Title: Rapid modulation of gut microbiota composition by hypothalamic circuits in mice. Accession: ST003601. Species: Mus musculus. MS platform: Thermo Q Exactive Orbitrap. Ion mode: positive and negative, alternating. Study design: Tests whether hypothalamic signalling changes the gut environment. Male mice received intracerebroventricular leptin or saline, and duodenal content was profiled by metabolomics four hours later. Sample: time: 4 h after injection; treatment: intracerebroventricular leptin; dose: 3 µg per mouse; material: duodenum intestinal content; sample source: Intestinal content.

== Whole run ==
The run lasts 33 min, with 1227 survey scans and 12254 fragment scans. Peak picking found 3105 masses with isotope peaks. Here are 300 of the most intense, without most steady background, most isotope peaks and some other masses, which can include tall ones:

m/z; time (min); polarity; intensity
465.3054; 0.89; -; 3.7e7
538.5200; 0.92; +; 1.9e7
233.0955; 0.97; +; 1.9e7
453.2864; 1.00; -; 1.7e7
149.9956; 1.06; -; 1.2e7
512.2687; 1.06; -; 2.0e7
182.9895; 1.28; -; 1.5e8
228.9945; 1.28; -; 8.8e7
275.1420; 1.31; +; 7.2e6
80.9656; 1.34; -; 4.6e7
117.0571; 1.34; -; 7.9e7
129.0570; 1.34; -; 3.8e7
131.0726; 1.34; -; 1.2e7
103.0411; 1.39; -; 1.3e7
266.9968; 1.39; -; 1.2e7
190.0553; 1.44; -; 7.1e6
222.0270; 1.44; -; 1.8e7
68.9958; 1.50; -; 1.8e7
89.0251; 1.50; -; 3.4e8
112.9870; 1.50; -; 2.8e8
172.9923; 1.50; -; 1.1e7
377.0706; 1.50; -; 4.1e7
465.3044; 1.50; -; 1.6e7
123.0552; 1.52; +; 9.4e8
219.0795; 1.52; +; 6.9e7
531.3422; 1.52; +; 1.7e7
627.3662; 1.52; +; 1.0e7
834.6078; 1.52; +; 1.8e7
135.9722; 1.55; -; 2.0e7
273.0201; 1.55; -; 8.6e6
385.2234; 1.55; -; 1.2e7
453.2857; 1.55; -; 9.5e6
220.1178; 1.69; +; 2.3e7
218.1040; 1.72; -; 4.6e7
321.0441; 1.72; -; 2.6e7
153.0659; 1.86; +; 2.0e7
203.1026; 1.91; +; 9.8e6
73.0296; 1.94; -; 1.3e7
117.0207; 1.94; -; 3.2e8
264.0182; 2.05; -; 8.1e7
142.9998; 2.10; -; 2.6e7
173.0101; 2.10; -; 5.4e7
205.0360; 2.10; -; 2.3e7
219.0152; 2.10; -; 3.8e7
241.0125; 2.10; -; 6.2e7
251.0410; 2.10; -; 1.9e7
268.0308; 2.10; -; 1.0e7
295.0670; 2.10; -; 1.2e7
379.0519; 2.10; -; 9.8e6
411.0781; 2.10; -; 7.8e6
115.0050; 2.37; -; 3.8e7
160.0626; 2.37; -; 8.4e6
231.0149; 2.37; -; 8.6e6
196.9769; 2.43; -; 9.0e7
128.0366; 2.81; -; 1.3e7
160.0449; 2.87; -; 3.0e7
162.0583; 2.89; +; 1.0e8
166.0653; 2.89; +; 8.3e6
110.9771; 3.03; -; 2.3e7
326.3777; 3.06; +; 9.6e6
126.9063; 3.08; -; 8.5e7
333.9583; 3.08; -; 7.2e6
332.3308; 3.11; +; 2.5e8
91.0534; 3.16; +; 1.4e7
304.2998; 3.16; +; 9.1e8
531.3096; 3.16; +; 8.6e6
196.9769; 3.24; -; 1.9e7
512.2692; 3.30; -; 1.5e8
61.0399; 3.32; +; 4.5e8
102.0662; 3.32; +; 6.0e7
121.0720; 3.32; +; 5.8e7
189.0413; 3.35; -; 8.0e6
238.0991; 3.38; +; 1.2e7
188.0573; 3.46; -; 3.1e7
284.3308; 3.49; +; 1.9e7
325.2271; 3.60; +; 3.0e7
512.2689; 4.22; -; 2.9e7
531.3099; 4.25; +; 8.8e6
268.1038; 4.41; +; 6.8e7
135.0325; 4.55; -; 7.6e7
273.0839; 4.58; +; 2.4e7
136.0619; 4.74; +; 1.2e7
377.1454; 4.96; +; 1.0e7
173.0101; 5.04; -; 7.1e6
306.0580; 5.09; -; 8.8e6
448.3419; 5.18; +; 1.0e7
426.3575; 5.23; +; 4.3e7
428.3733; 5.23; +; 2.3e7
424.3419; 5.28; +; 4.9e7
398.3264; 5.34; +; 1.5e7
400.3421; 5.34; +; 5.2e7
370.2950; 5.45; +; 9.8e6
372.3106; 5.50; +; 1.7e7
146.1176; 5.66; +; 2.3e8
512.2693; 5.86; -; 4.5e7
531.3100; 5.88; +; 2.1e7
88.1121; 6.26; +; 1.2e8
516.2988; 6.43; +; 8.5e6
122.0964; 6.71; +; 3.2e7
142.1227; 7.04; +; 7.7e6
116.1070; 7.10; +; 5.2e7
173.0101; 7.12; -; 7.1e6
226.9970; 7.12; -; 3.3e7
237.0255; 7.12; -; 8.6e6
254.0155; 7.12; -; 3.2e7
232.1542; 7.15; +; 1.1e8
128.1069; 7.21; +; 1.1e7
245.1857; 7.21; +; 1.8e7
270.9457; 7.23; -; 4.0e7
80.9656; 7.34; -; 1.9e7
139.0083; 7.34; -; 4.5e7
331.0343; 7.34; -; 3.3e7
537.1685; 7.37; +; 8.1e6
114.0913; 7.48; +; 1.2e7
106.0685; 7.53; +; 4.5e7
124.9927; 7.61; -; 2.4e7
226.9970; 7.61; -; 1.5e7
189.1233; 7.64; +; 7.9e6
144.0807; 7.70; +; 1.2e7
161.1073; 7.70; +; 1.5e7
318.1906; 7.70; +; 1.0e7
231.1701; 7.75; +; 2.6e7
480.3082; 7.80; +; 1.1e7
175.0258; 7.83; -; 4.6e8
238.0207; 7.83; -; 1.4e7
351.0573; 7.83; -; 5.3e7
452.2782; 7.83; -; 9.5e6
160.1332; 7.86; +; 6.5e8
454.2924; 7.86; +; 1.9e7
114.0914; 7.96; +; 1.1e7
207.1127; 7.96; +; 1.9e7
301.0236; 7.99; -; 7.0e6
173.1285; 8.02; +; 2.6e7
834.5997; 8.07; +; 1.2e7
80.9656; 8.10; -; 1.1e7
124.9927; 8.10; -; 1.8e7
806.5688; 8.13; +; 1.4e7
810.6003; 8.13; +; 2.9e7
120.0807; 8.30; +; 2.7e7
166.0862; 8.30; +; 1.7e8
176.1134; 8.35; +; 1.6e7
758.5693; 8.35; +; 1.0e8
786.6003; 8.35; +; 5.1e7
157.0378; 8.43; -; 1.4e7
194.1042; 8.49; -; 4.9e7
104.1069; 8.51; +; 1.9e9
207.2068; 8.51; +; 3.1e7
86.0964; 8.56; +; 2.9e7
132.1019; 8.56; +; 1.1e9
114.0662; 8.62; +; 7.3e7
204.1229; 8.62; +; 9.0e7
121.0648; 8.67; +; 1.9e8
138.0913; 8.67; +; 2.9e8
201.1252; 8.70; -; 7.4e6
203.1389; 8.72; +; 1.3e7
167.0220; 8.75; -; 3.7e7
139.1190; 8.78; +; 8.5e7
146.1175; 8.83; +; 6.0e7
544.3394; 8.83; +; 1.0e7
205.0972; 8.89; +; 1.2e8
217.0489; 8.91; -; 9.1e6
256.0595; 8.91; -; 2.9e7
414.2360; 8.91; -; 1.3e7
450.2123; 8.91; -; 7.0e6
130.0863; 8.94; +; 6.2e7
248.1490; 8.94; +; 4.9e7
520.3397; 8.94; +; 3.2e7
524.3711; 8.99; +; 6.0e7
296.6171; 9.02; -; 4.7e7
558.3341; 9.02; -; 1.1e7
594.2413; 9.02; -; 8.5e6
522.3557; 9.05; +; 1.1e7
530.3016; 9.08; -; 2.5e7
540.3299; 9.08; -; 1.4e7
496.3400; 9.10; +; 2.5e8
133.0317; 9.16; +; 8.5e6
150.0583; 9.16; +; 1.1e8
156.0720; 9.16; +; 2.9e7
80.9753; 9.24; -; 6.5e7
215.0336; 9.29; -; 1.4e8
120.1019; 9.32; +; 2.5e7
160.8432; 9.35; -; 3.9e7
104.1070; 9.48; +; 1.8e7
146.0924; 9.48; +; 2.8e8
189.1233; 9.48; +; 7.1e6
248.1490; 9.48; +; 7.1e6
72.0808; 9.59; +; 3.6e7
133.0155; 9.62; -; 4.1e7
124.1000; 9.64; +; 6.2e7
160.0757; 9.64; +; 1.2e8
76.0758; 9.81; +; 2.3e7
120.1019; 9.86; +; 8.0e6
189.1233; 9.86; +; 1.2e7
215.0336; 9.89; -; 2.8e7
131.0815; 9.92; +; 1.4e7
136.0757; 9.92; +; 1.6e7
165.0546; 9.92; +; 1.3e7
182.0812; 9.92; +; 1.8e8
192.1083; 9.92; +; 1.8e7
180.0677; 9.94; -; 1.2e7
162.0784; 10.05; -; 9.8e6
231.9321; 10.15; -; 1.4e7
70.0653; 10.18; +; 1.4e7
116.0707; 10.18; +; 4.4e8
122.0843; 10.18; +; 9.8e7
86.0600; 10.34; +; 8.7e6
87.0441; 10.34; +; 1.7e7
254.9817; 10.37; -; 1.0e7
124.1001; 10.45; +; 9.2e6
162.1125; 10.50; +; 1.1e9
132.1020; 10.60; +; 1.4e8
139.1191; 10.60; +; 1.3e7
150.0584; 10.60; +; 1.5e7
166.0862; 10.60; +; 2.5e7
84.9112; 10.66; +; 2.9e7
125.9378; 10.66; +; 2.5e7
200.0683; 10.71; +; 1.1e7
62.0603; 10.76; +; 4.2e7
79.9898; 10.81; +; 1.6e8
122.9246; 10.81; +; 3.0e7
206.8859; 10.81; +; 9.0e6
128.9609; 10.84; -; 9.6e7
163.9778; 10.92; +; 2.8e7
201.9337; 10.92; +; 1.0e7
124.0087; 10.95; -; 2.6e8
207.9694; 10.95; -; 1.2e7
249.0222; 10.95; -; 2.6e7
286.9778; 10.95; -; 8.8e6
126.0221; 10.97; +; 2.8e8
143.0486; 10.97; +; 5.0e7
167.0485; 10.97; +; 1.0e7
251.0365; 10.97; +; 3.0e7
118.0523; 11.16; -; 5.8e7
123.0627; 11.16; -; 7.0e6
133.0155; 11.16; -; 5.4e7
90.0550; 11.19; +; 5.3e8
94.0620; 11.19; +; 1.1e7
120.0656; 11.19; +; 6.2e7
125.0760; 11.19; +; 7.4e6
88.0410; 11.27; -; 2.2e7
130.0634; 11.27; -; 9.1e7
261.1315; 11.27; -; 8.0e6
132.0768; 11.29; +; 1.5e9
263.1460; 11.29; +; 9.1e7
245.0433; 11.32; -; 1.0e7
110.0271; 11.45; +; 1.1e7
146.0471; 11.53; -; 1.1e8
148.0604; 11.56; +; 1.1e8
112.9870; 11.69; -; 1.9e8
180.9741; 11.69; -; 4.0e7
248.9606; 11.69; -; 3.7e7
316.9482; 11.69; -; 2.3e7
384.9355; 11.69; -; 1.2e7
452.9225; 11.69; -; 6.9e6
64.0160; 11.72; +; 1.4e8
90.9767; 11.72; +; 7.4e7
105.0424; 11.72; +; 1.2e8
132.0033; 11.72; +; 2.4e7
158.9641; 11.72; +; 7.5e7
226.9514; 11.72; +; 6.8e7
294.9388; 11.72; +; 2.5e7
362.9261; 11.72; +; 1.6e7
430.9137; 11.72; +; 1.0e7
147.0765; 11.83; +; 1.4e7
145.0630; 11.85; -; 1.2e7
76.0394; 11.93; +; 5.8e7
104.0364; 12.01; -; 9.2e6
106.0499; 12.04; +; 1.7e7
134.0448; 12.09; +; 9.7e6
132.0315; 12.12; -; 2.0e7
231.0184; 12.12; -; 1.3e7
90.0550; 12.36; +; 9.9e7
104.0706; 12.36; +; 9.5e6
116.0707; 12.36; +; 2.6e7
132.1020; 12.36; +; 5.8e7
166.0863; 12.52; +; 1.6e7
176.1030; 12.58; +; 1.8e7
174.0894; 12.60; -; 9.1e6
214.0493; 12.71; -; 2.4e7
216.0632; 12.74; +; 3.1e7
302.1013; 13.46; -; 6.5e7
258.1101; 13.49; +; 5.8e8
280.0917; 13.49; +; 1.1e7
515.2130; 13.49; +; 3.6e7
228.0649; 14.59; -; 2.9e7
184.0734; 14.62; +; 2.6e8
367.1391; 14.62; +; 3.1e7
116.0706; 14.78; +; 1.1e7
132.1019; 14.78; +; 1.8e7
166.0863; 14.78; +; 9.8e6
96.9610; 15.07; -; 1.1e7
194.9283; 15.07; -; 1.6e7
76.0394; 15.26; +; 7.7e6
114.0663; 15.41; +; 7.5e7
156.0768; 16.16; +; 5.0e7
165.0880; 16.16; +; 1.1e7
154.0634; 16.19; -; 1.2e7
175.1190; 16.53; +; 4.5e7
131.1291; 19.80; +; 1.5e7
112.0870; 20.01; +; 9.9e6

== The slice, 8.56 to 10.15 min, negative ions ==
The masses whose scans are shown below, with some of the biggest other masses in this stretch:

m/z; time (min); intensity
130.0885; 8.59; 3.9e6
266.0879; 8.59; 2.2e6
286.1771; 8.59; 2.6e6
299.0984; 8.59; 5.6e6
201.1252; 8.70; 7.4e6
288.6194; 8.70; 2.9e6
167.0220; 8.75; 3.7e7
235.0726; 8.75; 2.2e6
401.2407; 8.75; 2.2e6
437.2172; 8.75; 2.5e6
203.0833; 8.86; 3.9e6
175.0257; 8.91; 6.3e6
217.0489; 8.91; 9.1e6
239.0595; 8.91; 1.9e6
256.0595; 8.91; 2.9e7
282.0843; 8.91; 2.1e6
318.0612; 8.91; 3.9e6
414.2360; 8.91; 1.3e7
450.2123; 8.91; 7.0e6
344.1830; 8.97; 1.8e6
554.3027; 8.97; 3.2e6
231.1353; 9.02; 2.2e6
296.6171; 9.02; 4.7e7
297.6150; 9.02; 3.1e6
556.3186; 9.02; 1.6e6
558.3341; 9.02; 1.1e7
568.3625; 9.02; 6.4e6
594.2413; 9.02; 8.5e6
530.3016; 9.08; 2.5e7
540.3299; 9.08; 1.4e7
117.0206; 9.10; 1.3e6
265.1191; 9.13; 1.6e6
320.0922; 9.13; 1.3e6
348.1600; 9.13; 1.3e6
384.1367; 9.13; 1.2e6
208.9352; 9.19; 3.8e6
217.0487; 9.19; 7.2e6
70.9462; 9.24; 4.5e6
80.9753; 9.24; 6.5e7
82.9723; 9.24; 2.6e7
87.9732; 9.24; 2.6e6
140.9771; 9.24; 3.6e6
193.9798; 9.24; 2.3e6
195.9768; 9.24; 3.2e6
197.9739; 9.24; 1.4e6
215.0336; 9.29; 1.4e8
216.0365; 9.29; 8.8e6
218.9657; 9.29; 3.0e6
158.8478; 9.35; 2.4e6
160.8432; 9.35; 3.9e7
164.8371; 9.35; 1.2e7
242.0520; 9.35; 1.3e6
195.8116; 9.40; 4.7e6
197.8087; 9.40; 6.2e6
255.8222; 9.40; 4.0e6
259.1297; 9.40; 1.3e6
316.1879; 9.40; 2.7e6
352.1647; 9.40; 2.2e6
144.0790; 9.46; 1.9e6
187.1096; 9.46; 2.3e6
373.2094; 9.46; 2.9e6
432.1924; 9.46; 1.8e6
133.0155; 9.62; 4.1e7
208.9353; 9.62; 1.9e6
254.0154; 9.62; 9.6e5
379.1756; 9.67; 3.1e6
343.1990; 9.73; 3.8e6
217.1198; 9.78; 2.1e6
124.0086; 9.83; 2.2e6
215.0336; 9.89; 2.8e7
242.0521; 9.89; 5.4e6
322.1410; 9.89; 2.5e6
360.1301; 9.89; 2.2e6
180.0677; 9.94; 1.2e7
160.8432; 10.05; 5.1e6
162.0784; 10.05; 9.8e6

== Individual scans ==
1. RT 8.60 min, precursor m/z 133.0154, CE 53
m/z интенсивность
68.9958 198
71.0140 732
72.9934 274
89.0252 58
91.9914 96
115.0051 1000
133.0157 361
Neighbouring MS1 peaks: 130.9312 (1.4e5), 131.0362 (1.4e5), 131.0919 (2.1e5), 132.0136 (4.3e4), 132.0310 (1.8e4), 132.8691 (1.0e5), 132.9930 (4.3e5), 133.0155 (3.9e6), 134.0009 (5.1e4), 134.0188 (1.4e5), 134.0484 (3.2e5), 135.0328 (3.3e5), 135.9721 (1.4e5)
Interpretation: Tentative composition C5HN4O-. A better scan would help confirm this.

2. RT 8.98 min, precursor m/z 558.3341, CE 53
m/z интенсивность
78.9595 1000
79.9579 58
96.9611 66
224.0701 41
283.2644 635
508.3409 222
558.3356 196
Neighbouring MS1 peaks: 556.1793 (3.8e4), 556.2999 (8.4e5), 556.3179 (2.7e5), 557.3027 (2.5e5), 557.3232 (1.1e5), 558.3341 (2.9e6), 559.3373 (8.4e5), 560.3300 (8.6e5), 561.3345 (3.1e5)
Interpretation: Tentatively the lipid LPC 18:0 (C26H54NO7P, [M+Cl]-).
Assigned peaks: m/z 283.2644 C18H35O2- | m/z 558.3356 C26H54ClNO7P- (precursor)

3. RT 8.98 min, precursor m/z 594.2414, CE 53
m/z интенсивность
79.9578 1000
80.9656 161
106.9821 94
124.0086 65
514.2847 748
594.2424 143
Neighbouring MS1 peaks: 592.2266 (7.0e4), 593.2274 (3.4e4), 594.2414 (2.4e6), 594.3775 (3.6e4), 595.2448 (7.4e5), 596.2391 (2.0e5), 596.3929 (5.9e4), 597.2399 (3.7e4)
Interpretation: Ion C26H44NO10S2-, likely [M-H]- of C26H45NO10S2; structure open. Likely class: Steroids and steroid derivatives.
Possible structures for C26H45NO10S2 [M-H]- (probability): CC(CCC(=O)NCCS(=O)(=O)O)C1CCC2C3C(OS(=O)(=O)O)CC4CC(O)CCC4(C)C3CC(O)C12C 0.13 | CC(CCC(=O)NCCS(=O)(=O)O)C1CCC2C3C(OS(=O)(=O)O)C(O)C4CC(O)CCC4(C)C3CCC12C 0.11 | 3-Sulfocholyltaurine, CC(CCC(=O)NCCS(=O)(=O)O)C1CCC2C3C(O)CC4CC(OS(=O)(=O)O)CCC4(C)C3CC(O)C12C 0.10 | something else 0.66
Assigned peaks: m/z 80.9656 HO3S- | m/z 514.2847 C26H44NO7S- (SO3 lost) | m/z 594.2424 C26H44NO10S2- (precursor)

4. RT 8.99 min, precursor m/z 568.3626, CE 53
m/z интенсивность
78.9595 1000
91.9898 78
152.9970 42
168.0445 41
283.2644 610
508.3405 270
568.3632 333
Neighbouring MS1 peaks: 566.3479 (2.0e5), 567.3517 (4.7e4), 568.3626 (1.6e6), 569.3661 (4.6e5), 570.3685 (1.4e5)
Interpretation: Elutes with scan 2, and the two masses fit one molecule, C26H54NO7P, as [M+Cl]- there and [M+HCOO]- here. [M+HCOO]- of LPC 18:0, C26H54NO7P (rule-based lipid annotation).
Assigned peaks: m/z 78.9595 O3P- | m/z 152.9970 C3H6O5P- | m/z 283.2644 C18H35O2- | m/z 508.3405 C25H51NO7P- (C2H4O2 lost) | m/z 568.3632 C27H55NO9P- (precursor)

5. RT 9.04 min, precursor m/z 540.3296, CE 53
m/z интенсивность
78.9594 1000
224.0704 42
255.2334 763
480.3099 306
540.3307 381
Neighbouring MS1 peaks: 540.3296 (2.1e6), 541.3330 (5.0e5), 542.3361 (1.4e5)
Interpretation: [M+HCOO]- of LPC 16:0, C24H50NO7P (rule-based lipid annotation).
Assigned peaks: m/z 78.9594 O3P- | m/z 224.0704 C7H15NO5P- | m/z 255.2334 C16H31O2- | m/z 480.3099 C23H47NO7P- (C2H4O2 lost) | m/z 540.3307 C25H51NO9P- (precursor)

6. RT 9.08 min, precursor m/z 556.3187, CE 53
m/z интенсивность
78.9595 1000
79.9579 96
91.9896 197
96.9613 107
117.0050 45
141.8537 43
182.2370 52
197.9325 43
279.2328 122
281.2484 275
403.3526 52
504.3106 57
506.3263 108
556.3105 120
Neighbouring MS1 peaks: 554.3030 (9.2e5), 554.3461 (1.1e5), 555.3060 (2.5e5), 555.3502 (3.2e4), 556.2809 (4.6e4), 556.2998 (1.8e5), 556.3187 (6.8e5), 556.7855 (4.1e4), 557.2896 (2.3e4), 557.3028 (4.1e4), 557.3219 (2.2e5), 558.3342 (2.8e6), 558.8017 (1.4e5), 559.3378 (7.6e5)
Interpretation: Tentative formulas, best first: C25H52NO8P2-, score 0.23.

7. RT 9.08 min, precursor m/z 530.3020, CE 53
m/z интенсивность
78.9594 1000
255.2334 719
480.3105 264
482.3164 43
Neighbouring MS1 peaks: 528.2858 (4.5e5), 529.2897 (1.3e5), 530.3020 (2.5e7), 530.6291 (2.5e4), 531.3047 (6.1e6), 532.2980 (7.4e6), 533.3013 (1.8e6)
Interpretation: Elutes with scan 5, and together they fit one molecule, C24H50NO7P, as [M+HCOO]- there and [M+Cl]- here. Probably LPC 16:0, C24H50NO7P, as [M+Cl]-.
Assigned peaks: m/z 255.2334 C16H31O2-

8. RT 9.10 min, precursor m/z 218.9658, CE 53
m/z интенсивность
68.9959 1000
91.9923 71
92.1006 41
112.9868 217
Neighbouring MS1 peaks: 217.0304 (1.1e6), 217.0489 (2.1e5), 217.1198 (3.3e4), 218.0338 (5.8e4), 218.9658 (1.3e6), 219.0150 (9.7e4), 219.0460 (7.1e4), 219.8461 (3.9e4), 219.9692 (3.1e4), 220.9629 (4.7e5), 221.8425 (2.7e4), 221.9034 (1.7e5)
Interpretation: Ion C3H2ClF6O2-, likely [M+Cl]- of C3H2F6O2; structure open.
Possible structures for C3H2F6O2 [M+Cl]- (probability): 1,1,1,3,3,3-hexafluoropropane-2,2-diol, OC(O)(C(F)(F)F)C(F)(F)F 0.56 | something else 0.44
Assigned peaks: m/z 68.9959 CF3- (C2H2ClF3O2 lost)

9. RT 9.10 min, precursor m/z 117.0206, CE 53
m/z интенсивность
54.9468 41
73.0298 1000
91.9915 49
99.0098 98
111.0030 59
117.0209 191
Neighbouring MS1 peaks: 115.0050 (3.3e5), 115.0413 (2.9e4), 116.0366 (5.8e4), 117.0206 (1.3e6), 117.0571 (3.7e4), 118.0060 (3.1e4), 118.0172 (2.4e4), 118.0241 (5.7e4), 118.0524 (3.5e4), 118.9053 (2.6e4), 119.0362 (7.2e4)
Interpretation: The ion is C5HN4-. Another ion of the same compound would help confirm this.

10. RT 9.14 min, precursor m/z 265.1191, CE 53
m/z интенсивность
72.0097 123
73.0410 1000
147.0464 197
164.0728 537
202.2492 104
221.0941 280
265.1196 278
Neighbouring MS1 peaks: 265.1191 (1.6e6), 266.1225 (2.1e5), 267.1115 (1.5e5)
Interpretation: H-Thr-Phe-OH, CC(O)C(N)C(=O)NC(Cc1ccccc1)C(=O)O or a close isomer (C13H18N2O4, [M-H]-). Likely class: Carboxylic acids and derivatives.
Assigned peaks: m/z 72.0097 C2H2NO2- (C11H15NO2 lost) | m/z 73.0410 C2H5N2O- (C11H12O3 lost) | m/z 164.0728 C9H10NO2- (C4H7NO2 lost) | m/z 221.0941 C11H13N2O3- (C2H4O lost) | m/z 265.1196 C13H17N2O4- (precursor)

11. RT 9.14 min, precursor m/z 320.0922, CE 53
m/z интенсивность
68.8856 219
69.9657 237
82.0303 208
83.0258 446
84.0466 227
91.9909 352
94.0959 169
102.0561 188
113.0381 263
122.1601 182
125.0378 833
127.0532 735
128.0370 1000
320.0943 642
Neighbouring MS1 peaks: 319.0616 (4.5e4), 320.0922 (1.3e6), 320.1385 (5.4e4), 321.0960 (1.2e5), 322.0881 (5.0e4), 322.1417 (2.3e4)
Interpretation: Tentative composition C11H18N3O6S-. The call may need more than this one scan.

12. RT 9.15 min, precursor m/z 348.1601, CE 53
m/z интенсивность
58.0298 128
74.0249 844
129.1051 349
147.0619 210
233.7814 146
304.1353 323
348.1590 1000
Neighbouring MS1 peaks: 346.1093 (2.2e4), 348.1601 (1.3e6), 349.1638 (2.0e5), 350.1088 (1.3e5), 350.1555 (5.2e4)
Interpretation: Fragments with one fitting formula: 74.0249 C2H4NO2-, 58.0298 C2H4NO-.

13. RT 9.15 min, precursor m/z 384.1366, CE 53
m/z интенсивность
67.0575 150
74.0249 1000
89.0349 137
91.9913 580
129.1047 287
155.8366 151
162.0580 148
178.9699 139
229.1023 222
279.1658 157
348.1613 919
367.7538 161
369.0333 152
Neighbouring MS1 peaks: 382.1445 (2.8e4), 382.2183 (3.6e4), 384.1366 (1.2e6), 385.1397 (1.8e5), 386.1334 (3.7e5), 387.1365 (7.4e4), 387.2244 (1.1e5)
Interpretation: Neutral losses: HCl to 348.1613. Fragments with one fitting formula: 74.0249 C2H4NO2-. Tentative formulas, best first: C22H23ClNO3-, score 0.22.

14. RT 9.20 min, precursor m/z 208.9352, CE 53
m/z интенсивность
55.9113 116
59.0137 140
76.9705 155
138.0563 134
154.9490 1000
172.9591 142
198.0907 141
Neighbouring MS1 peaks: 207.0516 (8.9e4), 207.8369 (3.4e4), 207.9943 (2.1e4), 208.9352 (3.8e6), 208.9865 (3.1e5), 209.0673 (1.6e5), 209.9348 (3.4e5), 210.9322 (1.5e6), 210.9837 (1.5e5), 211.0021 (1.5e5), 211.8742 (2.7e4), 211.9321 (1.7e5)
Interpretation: Likely inorganic or metal-containing ion.

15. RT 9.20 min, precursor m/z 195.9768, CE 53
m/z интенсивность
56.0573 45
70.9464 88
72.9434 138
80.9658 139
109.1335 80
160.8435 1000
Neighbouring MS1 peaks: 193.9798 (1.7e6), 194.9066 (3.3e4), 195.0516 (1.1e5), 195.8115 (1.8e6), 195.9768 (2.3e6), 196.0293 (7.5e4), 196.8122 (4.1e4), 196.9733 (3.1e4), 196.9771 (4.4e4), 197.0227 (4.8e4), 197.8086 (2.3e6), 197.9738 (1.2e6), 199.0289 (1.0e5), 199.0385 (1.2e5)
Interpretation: Likely inorganic or metal-containing ion. A better scan would help confirm this.

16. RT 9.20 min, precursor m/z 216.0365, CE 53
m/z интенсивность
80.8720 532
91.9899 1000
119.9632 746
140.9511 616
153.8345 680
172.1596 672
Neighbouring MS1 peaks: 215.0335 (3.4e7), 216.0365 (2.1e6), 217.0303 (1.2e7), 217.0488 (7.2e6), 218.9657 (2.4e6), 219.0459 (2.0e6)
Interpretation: Likely inorganic or metal-containing ion.

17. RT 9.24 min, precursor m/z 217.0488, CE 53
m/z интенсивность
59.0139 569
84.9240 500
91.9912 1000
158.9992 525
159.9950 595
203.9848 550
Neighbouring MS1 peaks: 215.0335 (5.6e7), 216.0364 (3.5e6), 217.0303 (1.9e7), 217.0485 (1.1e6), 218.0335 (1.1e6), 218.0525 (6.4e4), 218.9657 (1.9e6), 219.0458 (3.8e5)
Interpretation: Tentative composition C6H14ClO6-. A better scan would help confirm this. The spectrum may be mixed.

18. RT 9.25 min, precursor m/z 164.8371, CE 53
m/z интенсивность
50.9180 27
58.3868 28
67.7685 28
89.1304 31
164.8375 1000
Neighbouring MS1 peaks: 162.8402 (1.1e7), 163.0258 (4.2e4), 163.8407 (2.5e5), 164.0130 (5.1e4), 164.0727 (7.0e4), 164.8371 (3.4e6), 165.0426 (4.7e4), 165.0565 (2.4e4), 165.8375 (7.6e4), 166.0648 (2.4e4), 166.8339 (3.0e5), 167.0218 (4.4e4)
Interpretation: Likely inorganic or metal-containing ion. A better scan would help confirm this.

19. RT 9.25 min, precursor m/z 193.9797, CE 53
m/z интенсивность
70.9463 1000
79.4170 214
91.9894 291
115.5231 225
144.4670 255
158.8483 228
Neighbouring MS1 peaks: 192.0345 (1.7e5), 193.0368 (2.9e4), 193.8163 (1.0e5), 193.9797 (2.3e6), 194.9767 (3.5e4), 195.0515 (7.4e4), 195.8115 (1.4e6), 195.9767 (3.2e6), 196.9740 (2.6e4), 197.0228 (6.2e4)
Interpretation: Likely inorganic or metal-containing ion. A better scan would help confirm this.

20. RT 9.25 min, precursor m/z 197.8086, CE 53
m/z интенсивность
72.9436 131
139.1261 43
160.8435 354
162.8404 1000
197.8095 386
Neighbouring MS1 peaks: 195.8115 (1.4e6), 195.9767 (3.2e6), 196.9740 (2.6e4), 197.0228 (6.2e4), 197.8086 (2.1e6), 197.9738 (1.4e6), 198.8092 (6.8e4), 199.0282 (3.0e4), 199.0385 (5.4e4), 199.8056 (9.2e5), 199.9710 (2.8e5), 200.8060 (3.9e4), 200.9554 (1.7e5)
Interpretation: Likely inorganic or metal-containing ion. A better scan would help confirm this.

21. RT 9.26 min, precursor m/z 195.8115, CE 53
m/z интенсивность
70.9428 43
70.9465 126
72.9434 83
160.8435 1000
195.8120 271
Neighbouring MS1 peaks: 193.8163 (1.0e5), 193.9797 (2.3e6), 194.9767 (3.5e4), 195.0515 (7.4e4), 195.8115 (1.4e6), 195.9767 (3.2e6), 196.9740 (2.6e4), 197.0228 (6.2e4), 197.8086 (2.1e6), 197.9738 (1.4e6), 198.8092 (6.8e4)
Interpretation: Likely inorganic or metal-containing ion. The spectrum may be mixed.

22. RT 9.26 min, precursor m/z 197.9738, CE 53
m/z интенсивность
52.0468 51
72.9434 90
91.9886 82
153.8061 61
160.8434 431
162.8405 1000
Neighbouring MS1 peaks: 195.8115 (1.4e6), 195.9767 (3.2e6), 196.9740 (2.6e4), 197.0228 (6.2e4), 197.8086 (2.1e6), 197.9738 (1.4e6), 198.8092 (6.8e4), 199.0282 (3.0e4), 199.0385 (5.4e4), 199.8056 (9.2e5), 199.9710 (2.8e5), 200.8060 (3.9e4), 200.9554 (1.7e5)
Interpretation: Likely inorganic or metal-containing ion. The spectrum may be mixed.

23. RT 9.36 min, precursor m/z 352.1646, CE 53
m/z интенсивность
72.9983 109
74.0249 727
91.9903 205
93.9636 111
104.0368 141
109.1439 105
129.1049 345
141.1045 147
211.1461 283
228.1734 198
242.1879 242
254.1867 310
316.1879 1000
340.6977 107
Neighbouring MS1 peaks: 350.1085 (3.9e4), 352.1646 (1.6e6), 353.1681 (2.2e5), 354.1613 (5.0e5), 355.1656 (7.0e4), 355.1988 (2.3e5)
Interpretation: Ion C14H27ClN3O5-, likely [M+Cl]- of C14H27N3O5; structure open. Another ion of the same compound would help confirm this.
Assigned peaks: m/z 74.0249 C2H4NO2- | m/z 91.9903 C2H3ClNO- | m/z 141.1045 C7H13N2O- | m/z 211.1461 C11H19N2O2- (C3H8ClNO3 lost) | m/z 242.1879 C12H24N3O2- (C2H3ClO3 lost) | m/z 316.1879 C14H26N3O5- (HCl lost)

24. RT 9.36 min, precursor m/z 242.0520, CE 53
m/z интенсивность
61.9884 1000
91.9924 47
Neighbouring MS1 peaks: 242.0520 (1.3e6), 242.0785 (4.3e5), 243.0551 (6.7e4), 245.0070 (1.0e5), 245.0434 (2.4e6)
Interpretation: Neutral losses: C6H12O6 to 61.9884. Tentative formulas, best first: C6H12NO9-, score 0.50.

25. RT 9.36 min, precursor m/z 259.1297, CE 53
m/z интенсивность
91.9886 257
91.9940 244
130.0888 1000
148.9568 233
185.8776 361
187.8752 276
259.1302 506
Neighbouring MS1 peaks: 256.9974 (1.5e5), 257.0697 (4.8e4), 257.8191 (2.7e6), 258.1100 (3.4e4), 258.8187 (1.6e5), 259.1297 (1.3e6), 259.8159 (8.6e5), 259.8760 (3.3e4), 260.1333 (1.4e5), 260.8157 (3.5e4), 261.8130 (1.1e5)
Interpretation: The ion is C11H19N2O5-. A better scan would help confirm this.

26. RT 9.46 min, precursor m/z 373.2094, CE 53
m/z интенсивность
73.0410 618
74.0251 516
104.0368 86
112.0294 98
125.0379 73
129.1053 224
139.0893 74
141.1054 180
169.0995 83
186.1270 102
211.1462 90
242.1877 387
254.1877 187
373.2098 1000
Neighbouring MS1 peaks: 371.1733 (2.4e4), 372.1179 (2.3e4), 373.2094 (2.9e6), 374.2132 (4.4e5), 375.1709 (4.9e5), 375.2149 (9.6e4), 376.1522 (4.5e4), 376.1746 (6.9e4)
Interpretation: Ion C16H29N4O6-, likely [M-H]- of C16H30N4O6; structure open. Likely class: Polypeptides.
Possible structures for C16H30N4O6 [M-H]- (probability): CC(C)CC(NC(=O)CN)C(=O)NC(C(=O)NC(CO)C(=O)O)C(C)C (in silico) 0.06 | CCC(C)C(NC(=O)CN)C(=O)NC(C(=O)NC(CO)C(=O)O)C(C)C (in silico) 0.05 | something else 0.89
Assigned peaks: m/z 73.0410 C2H5N2O- | m/z 74.0251 C2H4NO2- | m/z 211.1462 C11H19N2O2- (C5H10N2O4 lost) | m/z 242.1877 C12H24N3O2- (C4H5NO4 lost) | m/z 254.1877 C13H24N3O2- (C3H5NO4 lost) | m/z 373.2098 C16H29N4O6- (precursor)

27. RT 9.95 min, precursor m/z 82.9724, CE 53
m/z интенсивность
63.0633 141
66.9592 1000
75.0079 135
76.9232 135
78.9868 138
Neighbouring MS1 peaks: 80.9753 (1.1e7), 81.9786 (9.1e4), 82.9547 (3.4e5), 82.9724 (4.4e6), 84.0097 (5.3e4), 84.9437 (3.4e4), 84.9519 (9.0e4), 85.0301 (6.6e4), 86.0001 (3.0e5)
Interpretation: Likely inorganic or metal-containing ion.

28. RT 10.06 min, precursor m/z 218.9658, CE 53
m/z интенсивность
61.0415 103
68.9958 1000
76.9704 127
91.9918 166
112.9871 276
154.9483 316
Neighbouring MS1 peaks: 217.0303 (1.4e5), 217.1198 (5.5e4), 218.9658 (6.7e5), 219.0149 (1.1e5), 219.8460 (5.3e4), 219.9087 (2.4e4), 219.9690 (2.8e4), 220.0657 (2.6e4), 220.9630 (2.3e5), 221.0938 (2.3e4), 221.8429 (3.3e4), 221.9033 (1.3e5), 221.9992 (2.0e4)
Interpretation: Tentative composition C3H2ClF6O2-. A better scan would help confirm this.
Assigned peaks: m/z 68.9958 CF3- (C2H2ClF3O2 lost)

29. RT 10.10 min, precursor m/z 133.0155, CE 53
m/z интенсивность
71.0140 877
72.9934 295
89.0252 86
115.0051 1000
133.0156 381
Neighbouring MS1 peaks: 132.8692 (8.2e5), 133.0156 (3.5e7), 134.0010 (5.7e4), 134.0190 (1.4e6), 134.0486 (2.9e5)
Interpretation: Tentative composition C5HN4O-. A better scan would help confirm this.

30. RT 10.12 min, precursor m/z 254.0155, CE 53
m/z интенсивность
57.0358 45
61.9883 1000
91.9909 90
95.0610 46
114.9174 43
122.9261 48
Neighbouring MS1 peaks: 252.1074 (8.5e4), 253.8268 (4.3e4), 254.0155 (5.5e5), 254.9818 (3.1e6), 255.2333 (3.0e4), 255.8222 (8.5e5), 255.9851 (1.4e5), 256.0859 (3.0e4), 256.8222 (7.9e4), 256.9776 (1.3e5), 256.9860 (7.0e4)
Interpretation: Tentative formulas, best first: C7H12NO5S2-, score 0.11.

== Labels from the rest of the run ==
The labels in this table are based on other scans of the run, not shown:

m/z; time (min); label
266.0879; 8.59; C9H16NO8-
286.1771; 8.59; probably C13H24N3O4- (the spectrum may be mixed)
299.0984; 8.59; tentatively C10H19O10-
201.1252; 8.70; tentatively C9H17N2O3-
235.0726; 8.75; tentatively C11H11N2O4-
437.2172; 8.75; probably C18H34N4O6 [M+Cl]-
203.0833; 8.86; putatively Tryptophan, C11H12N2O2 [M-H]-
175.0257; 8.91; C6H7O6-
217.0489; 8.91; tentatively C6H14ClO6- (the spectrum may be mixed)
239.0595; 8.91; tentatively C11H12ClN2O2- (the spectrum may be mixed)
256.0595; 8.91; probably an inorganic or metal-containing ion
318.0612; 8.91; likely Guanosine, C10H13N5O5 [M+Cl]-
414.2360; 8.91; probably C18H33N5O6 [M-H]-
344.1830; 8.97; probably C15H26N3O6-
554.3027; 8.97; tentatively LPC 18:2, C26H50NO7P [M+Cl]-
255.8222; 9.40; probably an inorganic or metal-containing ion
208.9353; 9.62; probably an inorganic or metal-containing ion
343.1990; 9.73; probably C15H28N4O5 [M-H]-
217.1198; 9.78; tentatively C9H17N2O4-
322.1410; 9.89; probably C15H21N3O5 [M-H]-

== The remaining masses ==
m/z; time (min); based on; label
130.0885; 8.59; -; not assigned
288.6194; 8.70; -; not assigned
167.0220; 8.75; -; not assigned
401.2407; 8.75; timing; probably [M-H]- of the molecule that gives 437.2172 (C18H34N4O6)
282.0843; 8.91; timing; probably [M-H]- of the molecule that gives 318.0612 (likely Guanosine)
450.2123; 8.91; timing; probably [M+Cl]- of the molecule that gives 414.2360 (C18H33N5O6)
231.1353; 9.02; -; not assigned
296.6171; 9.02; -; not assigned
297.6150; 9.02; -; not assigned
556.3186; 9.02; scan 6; not assigned
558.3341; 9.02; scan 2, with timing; probably [M+Cl]- of the molecule that gives 568.3625 (LPC 18:0)
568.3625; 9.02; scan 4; LPC 18:0, C26H54NO7P [M+HCOO]-
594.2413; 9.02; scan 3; probably C26H45NO10S2 [M-H]-
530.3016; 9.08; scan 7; likely LPC 16:0, C24H50NO7P [M+Cl]-
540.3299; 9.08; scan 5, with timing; probably [M+HCOO]- of the molecule that gives 530.3016 (likely LPC 16:0)
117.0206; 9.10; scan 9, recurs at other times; probably C5HN4- (perhaps background, or a peak's tail)
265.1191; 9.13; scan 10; H-Thr-Phe-OH or an isomer, C13H18N2O4 [M-H]-
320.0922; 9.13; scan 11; tentatively C11H18N3O6S-
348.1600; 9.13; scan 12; not assigned
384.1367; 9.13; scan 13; not assigned
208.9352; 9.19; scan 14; probably an inorganic or metal-containing ion
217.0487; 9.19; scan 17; tentatively C6H14ClO6- (the spectrum may be mixed)
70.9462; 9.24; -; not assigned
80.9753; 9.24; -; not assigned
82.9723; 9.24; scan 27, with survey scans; probably an isotope peak of 80.9753
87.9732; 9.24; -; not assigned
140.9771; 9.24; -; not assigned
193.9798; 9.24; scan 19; probably an inorganic or metal-containing ion
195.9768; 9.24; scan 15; probably an inorganic or metal-containing ion
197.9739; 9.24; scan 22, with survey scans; probably an isotope peak of 195.9768
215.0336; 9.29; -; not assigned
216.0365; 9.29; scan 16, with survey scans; probably an isotope peak of 215.0336
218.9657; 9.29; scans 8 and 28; probably C3H2F6O2 [M+Cl]-
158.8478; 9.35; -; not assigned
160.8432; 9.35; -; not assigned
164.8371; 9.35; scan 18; probably an inorganic or metal-containing ion
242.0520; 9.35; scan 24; not assigned
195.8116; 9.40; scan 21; probably an inorganic or metal-containing ion
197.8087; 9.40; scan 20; probably an inorganic or metal-containing ion
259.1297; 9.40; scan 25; probably C11H19N2O5-
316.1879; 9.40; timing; probably [M-H]- of the molecule that gives 352.1647 (C14H27N3O5)
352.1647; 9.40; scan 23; probably C14H27N3O5 [M+Cl]-
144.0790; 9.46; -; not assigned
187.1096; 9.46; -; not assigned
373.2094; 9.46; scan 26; probably C16H30N4O6 [M-H]-
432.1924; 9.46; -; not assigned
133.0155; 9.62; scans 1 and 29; tentatively C5HN4O-
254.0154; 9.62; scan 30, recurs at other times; not assigned (perhaps background, or a peak's tail)
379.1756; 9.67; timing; probably [M+Cl]- of the molecule that gives 343.1990 (C15H28N4O5)
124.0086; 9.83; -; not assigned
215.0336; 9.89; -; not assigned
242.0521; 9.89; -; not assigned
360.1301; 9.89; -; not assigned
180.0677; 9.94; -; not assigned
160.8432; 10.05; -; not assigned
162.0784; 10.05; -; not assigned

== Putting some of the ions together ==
- At 8.75 min, 2 masses probably come from one molecule, C18H34N4O6: 437.2172 [M+Cl]- and 401.2407 [M-H]-.
- At 8.91 min, 2 masses probably come from one molecule, likely Guanosine (C10H13N5O5): 318.0612 [M+Cl]- and 282.0843 [M-H]-.
- At 8.91 min, 2 masses probably come from one molecule, C18H33N5O6: 414.2360 [M-H]- and 450.2123 [M+Cl]-.
- At 9.02 min, 2 masses probably come from one molecule, LPC 18:0 (C26H54NO7P): 568.3625 [M+HCOO]- and 558.3341 [M+Cl]-.
- At 9.08 min, 2 masses probably come from one molecule, likely LPC 16:0 (C24H50NO7P): 530.3016 [M+Cl]- and 540.3299 [M+HCOO]-.
- At 9.40 min, 2 masses probably come from one molecule, C14H27N3O5: 352.1647 [M+Cl]- and 316.1879 [M-H]-.
- At 9.73 min, 2 masses probably come from one molecule, C15H28N4O5: 343.1990 [M-H]- and 379.1756 [M+Cl]-.